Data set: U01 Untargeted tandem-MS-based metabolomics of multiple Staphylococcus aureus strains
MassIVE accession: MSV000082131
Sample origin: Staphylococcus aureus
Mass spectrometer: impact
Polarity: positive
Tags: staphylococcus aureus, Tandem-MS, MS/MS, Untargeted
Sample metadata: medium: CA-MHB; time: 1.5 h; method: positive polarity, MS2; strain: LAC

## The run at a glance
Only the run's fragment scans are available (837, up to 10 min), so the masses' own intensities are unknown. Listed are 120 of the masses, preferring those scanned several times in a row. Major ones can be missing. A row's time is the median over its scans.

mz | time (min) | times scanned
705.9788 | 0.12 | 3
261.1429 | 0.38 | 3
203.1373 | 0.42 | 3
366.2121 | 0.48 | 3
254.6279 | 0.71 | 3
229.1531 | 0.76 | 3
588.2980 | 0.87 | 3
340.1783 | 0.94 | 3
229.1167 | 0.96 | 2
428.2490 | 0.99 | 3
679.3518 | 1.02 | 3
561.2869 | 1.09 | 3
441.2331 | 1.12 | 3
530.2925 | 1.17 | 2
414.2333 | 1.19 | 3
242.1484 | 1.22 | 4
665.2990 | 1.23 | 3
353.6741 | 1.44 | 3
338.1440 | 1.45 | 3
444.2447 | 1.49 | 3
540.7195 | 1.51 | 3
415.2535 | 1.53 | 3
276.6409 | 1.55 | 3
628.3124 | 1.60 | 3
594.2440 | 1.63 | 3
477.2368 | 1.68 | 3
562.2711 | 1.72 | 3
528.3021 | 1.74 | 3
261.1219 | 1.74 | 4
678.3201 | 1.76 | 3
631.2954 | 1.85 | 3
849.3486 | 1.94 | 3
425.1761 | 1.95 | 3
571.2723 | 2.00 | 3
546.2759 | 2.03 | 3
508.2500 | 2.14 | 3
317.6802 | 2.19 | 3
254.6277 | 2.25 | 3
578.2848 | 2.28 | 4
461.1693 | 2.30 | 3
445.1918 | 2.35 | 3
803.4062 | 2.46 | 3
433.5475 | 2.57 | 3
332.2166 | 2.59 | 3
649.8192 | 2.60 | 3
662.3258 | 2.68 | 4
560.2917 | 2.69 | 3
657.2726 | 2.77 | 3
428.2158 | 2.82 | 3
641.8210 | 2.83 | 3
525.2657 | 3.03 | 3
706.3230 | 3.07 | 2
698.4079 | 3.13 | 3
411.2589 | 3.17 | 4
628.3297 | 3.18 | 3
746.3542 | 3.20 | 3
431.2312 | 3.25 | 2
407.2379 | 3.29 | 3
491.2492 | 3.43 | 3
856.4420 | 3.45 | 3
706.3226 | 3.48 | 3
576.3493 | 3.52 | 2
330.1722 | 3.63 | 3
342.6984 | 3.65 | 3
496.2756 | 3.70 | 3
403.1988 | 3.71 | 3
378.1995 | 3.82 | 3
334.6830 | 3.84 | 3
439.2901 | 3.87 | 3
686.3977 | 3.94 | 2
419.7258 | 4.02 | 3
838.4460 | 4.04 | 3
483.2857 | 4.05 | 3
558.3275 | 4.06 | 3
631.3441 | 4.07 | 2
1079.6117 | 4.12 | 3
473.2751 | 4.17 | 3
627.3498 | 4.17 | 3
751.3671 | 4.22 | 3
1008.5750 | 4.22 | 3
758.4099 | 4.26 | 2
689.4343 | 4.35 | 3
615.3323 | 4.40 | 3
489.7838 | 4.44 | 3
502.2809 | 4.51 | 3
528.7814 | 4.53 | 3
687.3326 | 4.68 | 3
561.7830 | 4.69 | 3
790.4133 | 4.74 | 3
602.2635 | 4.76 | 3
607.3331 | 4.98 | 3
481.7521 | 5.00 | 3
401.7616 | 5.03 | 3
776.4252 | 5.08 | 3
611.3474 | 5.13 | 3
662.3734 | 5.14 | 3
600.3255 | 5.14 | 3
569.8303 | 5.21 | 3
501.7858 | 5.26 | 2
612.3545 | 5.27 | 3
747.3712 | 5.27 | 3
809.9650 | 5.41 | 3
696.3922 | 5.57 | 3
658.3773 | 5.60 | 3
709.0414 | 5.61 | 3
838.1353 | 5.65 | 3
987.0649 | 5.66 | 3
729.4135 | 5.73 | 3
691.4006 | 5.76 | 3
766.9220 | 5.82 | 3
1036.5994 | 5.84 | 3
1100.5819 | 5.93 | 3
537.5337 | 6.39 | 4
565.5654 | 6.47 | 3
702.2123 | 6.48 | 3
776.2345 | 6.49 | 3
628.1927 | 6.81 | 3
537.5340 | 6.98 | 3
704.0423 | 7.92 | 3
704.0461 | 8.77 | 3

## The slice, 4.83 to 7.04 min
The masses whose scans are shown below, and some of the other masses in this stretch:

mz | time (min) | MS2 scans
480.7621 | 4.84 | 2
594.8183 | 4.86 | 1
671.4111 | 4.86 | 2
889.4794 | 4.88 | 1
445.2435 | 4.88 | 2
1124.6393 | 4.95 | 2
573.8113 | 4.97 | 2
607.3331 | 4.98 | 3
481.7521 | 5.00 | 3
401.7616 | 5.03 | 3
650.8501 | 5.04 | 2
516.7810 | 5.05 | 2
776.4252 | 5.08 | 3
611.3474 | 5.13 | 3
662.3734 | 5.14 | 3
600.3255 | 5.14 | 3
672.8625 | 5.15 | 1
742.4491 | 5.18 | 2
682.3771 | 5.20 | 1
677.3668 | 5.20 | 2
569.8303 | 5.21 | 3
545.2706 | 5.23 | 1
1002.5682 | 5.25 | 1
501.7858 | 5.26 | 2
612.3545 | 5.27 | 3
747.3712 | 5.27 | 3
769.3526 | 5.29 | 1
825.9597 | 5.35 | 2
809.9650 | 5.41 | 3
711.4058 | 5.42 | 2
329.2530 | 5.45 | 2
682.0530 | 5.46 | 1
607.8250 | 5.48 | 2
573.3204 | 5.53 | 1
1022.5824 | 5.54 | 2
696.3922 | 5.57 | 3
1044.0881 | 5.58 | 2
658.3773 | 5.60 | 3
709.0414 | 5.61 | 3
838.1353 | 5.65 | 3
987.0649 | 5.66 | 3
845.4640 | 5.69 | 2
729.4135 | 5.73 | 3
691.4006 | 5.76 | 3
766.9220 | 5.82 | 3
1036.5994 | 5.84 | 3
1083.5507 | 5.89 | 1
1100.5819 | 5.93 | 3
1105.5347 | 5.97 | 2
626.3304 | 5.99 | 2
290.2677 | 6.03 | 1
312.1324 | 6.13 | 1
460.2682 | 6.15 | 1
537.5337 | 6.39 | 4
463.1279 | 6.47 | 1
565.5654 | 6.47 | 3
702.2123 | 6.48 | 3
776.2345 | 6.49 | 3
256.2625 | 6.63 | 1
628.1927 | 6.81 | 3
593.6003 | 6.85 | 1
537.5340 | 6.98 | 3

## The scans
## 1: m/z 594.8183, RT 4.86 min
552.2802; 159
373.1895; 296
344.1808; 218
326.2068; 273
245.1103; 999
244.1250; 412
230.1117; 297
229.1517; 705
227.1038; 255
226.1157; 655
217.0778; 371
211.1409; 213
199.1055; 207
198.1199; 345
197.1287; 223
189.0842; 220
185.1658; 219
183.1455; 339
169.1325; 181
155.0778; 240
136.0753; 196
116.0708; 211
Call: By mass alone: 116.0708 C5H10NO2+.

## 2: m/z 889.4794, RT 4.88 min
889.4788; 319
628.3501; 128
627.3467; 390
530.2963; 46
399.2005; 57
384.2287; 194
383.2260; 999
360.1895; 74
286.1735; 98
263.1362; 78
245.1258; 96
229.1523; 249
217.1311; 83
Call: Tentatively CCC(C)C(NC(=O)C1CCCN1C(=O)CNC(=O)C1CCCN1C(=O)C(Cc1ccccc1)NC(=O)C1CCCN1C(=O)C(Cc1ccc(O)cc1)NC(=O)C(N)C(C)C)C(=O)O or a related isomer (C46H64N8O10, [M+H]+). Likely class: Carboxylic acids and derivatives.
Possible structures for C46H64N8O10 [M+H]+ (probability): CCC(C)C(NC(=O)C1CCCN1C(=O)CNC(=O)C1CCCN1C(=O)C(Cc1ccccc1)NC(=O)C1CCCN1C(=O)C(Cc1ccc(O)cc1)NC(=O)C(N)C(C)C)C(=O)O: 38% | something else: 62%

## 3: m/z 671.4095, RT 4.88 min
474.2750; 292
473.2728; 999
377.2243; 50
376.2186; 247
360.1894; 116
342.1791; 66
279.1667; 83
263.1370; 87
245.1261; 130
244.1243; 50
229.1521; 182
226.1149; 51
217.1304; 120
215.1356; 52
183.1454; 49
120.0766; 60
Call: Tentatively CC(C)CC(NC(=O)C(Cc1ccccc1)NC(=O)C1CCCN1C(=O)C1CCCN1C(=O)C(NC(=O)C(N)C(C)C)C(C)C)C(=O)O or a related isomer (C35H54N6O7, [M+H]+). Likely class: Polypeptides.
Peaks: m/z 360.1894 C19H26N3O4+ | m/z 342.1791 C19H24N3O3+ | m/z 263.1370 C14H19N2O3+ | m/z 245.1261 C14H17N2O2+ | m/z 244.1243 C5H18N5O6+ | m/z 120.0766 C3H10N3O2+

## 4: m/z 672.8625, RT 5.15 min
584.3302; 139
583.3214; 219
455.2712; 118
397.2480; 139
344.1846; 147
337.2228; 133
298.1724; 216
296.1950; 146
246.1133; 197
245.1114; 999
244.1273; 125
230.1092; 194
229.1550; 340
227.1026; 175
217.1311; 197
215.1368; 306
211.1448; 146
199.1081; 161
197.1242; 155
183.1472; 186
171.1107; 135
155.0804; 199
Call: No confident match or formula.

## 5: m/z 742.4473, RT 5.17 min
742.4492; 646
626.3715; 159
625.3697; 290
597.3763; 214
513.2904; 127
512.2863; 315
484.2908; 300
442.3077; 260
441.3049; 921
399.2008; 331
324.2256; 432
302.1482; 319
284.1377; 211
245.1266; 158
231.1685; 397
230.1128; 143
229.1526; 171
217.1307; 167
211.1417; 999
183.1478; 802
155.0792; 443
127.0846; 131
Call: Tentatively CCC(C)C(NC(=O)C(NC(=O)C1CCCN1C(=O)C(Cc1ccccc1)NC(=O)C1CCCN1C(=O)CN)C(C)CC)C(=O)NC(C(=O)O)C(C)C or a related isomer (C38H59N7O8, [M+H]+). Likely class: Polypeptides.
Possible structures for C38H59N7O8 [M+H]+ (probability): CCC(C)C(NC(=O)C(NC(=O)C1CCCN1C(=O)C(Cc1ccccc1)NC(=O)C1CCCN1C(=O)CN)C(C)CC)C(=O)NC(C(=O)O)C(C)C: 42% | CCC(C)C(NC(=O)C1CCCN1C(=O)C(Cc1ccccc1)NC(=O)C1CCCN1C(=O)CN)C(=O)NC(CC(C)C)C(=O)NC(C(=O)O)C(C)C: 12% | something else: 46%
Peaks: m/z 742.4492 C38H60N7O8+ precursor | m/z 512.2863 C27H38N5O5+ | m/z 441.3049 C22H41N4O5+ | m/z 324.2256 C17H30N3O3+ | m/z 302.1482 C16H20N3O3+ | m/z 284.1377 C16H18N3O2+ | m/z 245.1266 C14H17N2O2+ | m/z 231.1685 C11H23N2O3+ | m/z 229.1526 C11H21N2O3+ | m/z 183.1478 C10H19N2O+

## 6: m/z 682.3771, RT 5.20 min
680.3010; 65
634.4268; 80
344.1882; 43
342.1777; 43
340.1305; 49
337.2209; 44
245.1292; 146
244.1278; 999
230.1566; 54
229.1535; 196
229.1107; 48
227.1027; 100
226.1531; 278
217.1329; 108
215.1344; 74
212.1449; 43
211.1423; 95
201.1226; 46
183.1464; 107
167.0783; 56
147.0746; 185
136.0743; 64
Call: Best ion formula, uncertain: C31H52N7O10+.
Peaks: m/z 229.1535 C11H21N2O3+ | m/z 226.1531 C11H20N3O2+ | m/z 217.1329 C13H17N2O+ | m/z 211.1423 C11H19N2O2+ | m/z 201.1226 C9H17N2O3+ | m/z 136.0743 C8H10NO+

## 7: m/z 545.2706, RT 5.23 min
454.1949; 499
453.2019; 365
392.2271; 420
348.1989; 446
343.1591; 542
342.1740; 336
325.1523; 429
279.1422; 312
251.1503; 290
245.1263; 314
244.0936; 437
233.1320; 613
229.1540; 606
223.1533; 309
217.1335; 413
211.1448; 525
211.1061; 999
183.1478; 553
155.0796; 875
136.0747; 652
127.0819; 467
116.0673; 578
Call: Ranked ion formulas (unconfirmed): C25H41N2O11+, score 0.10.

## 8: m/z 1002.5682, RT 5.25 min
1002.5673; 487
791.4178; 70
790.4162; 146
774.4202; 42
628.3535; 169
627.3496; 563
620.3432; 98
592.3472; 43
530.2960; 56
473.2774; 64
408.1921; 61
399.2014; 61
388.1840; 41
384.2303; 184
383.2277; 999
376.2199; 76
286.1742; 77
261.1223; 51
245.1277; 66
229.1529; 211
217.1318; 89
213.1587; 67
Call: Ion C52H76N9O11+, likely [M+H]+ of C52H75N9O11; structure open.
Peaks: m/z 1002.5673 C52H76N9O11+ precursor | m/z 261.1223 C14H17N2O3+ | m/z 245.1277 C14H17N2O2+ | m/z 229.1529 C11H21N2O3+ | m/z 217.1318 C13H17N2O+ | m/z 213.1587 C11H21N2O2+

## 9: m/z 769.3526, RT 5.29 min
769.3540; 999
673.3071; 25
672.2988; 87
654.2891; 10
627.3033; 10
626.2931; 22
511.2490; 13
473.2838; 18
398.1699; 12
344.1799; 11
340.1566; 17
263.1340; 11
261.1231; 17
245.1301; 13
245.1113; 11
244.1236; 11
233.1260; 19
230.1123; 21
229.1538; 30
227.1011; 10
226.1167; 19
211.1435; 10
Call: Ion C39H50N6NaO9+, likely [M+Na]+ of C39H50N6O9; structure open. Likely class: Polypeptides. This ion alone may not settle the call.

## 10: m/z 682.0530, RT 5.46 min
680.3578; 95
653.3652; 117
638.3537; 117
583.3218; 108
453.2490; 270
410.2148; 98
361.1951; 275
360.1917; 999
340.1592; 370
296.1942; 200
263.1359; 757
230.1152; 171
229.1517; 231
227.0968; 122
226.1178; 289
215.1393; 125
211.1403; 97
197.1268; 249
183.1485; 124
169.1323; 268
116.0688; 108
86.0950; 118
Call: By mass alone: 116.0688 C5H10NO2+, 86.0950 C5H12N+.

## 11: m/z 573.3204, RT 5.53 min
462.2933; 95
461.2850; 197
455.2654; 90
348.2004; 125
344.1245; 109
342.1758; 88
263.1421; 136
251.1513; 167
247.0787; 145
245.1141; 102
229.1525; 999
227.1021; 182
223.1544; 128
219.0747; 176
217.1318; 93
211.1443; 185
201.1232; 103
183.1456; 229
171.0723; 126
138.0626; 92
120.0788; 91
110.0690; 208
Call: Best ion formula, uncertain: C25H45N6O9+.
Peaks: m/z 263.1421 C19H19O+ | m/z 251.1513 C17H19N2+ | m/z 229.1525 C11H21N2O3+ | m/z 219.0747 C11H11N2O3+ | m/z 217.1318 C13H17N2O+ | m/z 211.1443 C11H19N2O2+ | m/z 201.1232 C9H17N2O3+ | m/z 120.0788 C8H10N+

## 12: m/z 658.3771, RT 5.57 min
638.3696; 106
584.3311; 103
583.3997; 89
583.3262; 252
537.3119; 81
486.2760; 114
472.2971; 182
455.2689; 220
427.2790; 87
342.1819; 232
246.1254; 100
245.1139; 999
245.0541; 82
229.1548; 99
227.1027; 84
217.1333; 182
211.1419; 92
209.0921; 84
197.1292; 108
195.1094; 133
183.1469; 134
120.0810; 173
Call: Losses from the precursor: HF to 638.3696. By mass alone: 120.0810 C8H10N+.

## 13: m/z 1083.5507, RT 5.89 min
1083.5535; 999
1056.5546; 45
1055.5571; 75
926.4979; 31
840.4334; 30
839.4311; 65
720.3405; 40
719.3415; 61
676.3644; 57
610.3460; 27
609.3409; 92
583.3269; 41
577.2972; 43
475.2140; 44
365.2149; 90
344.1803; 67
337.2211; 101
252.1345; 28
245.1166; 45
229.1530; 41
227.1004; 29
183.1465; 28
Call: Losses from the precursor: CO to 1055.5571.

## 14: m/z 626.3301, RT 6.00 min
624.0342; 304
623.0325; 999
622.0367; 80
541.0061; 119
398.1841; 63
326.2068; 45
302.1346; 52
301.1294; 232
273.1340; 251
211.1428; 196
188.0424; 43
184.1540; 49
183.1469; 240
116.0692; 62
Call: Ion C31H44N7O7+, likely [M+H]+ of C31H43N7O7; structure open. Much of the strong signal is not assigned to this ion.

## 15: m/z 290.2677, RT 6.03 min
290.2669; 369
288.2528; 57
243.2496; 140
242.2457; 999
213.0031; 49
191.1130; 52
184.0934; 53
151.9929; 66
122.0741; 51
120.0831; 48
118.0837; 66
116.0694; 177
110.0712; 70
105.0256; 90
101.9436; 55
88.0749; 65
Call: Best ion formula, uncertain: C16H36NO3+. A better scan would help confirm this.
Peaks: m/z 290.2669 C16H36NO3+ precursor | m/z 242.2457 C15H32NO+ (loss of CH4O2) | m/z 116.0694 C5H10NO2+ | m/z 88.0749 C4H10NO+

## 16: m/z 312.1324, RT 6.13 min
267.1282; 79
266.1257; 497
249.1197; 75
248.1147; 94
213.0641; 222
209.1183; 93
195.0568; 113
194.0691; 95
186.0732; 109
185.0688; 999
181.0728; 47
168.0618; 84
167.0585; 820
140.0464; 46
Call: Tentatively CC(C)C(NC(=O)c1cc2c(cn1)[nH]c1ccccc12)C(=O)O (C17H17N3O3, [M+H]+).
Possible structures for C17H17N3O3 [M+H]+ (probability): CC(C)C(NC(=O)c1cc2c(cn1)[nH]c1ccccc12)C(=O)O: 58% | CC(C)C(NC(=O)c1nccc2c1[nH]c1ccccc12)C(=O)O (in silico): 5% | something else: 37%
Peaks: m/z 266.1257 C16H16N3O+ (loss of CH2O2) | m/z 213.0641 C12H9N2O2+ (loss of C5H9NO) | m/z 194.0691 C12H8N3+ | m/z 185.0688 C11H9N2O+ | m/z 167.0585 C11H7N2+

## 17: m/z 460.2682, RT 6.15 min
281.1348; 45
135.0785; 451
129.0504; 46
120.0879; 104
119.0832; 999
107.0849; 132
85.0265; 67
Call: The ion is C26H38NO6+. A better scan would help confirm this. Much of the strong signal is not assigned to this ion.

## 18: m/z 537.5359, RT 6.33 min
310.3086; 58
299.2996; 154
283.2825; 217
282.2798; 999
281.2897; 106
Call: Ion C34H69N2O2+, likely [M+H]+ of C34H68N2O2; structure open. A better scan would help confirm this.
Possible structures for C34H68N2O2 [M+H]+ (probability): N-[2-(hexadecanoylamino)ethyl]hexadecanamide, CCCCCCCCCCCCCCCC(=O)NCCNC(=O)CCCCCCCCCCCCCCC: 45% | something else: 55%
Peaks: m/z 310.3086 C20H40NO+ | m/z 282.2798 C18H36NO+

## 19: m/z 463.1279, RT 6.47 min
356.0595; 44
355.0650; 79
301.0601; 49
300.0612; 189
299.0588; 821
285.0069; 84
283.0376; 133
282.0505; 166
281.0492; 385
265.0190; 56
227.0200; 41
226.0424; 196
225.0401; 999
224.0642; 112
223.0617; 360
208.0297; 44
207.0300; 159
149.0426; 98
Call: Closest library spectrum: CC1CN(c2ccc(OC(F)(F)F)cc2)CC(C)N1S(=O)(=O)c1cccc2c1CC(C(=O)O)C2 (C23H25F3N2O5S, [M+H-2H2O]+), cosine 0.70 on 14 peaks; too weak to name it.

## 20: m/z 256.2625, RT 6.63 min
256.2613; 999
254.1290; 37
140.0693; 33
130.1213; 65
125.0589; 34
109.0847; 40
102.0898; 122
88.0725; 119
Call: The ion is C16H34NO+. A better scan would help confirm this.

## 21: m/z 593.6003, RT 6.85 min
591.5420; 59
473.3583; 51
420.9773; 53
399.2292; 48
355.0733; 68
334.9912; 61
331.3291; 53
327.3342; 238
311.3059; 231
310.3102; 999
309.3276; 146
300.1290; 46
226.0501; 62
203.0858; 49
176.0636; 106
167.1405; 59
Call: [M+H]+ of C38H76N2O2; probably CCCCCCCCCCCCCCCCCC(=O)NCCNC(=O)CCCCCCCCCCCCCCCCC or a near isomer. Likely class: Fatty Acyls.
Peaks: m/z 331.3291 C19H43N2O2+ | m/z 327.3342 C20H43N2O+ | m/z 311.3059 C19H39N2O+ | m/z 310.3102 C20H40NO+ | m/z 309.3276 C20H41N2+

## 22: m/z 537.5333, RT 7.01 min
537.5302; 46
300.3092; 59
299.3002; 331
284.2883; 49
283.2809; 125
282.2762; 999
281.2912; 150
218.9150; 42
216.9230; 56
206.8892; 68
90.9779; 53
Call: Tentatively N-[2-(hexadecanoylamino)ethyl]hexadecanamide, CCCCCCCCCCCCCCCC(=O)NCCNC(=O)CCCCCCCCCCCCCCC or a related isomer (C34H68N2O2, [M+H]+). A better scan would help confirm this.
Peaks: m/z 537.5302 C34H69N2O2+ precursor | m/z 282.2762 C18H36NO+

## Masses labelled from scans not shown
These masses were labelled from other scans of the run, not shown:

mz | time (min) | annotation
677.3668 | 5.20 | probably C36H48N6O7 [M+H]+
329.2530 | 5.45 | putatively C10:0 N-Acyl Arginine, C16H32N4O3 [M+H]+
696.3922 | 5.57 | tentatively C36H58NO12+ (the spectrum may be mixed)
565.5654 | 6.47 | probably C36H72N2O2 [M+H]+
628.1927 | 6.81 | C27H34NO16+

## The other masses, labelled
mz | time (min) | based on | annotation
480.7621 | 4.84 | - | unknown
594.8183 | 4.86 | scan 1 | unknown
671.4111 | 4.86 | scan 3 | tentatively CC(C)CC(NC(=O)C(Cc1ccccc1)NC(=O)C1CCCN1C(=O)C1CCCN1C(=O)C(NC(=O)C(N)C(C)C)C(C)C)C(=O)O or an isomer, C35H54N6O7 [M+H]+
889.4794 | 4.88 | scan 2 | tentatively CCC(C)C(NC(=O)C1CCCN1C(=O)CNC(=O)C1CCCN1C(=O)C(Cc1ccccc1)NC(=O)C1CCCN1C(=O)C(Cc1ccc(O)cc1)NC(=O)C(N)C(C)C)C(=O)O or an isomer, C46H64N8O10 [M+H]+
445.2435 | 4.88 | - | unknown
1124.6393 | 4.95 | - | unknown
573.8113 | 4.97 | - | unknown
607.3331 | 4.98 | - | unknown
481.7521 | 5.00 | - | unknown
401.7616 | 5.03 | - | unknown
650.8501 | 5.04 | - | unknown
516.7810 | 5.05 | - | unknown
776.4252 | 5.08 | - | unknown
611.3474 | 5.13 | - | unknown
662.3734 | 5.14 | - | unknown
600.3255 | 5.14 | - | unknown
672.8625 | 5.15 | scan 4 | unknown
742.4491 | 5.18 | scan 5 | tentatively CCC(C)C(NC(=O)C(NC(=O)C1CCCN1C(=O)C(Cc1ccccc1)NC(=O)C1CCCN1C(=O)CN)C(C)CC)C(=O)NC(C(=O)O)C(C)C or an isomer, C38H59N7O8 [M+H]+
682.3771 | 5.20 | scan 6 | tentatively C31H52N7O10+
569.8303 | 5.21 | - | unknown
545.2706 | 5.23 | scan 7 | unknown
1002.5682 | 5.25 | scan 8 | probably C52H75N9O11 [M+H]+
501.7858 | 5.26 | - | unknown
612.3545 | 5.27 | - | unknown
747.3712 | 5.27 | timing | probably [M+H]+ of the molecule that gives 769.3526 (C39H50N6O9)
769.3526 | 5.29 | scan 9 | probably C39H50N6O9 [M+Na]+
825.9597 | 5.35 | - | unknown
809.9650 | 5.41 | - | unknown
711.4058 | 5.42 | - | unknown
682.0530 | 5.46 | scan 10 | unknown
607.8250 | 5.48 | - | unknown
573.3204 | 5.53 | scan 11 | tentatively C25H45N6O9+
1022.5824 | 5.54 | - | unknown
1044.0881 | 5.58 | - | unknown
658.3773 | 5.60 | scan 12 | unknown
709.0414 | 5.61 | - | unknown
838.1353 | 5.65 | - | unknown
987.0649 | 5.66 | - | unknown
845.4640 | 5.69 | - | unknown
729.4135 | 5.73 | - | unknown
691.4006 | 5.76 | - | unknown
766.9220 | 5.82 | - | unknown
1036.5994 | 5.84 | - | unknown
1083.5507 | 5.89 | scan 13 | unknown
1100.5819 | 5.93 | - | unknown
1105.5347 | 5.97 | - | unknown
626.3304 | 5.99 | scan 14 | probably C31H43N7O7 [M+H]+ (the spectrum may be mixed)
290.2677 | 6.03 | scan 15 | tentatively C16H36NO3+
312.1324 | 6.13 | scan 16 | tentatively CC(C)C(NC(=O)c1cc2c(cn1)[nH]c1ccccc12)C(=O)O, C17H17N3O3 [M+H]+
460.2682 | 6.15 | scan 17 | probably C26H38NO6+ (the spectrum may be mixed)
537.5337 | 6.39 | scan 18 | probably C34H68N2O2 [M+H]+
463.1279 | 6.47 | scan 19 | unknown
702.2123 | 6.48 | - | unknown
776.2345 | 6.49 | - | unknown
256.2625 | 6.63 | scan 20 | probably C16H34NO+
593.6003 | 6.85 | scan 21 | likely CCCCCCCCCCCCCCCCCC(=O)NCCNC(=O)CCCCCCCCCCCCCCCCC or an isomer, C38H76N2O2 [M+H]+, usually a lab contaminant
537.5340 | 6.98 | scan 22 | tentatively N-[2-(hexadecanoylamino)ethyl]hexadecanamide or an isomer, C34H68N2O2 [M+H]+, usually a lab contaminant

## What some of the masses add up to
- At 5.29 min, 2 masses probably come from one molecule, C39H50N6O9: 769.3526 [M+Na]+ and 747.3712 [M+H]+.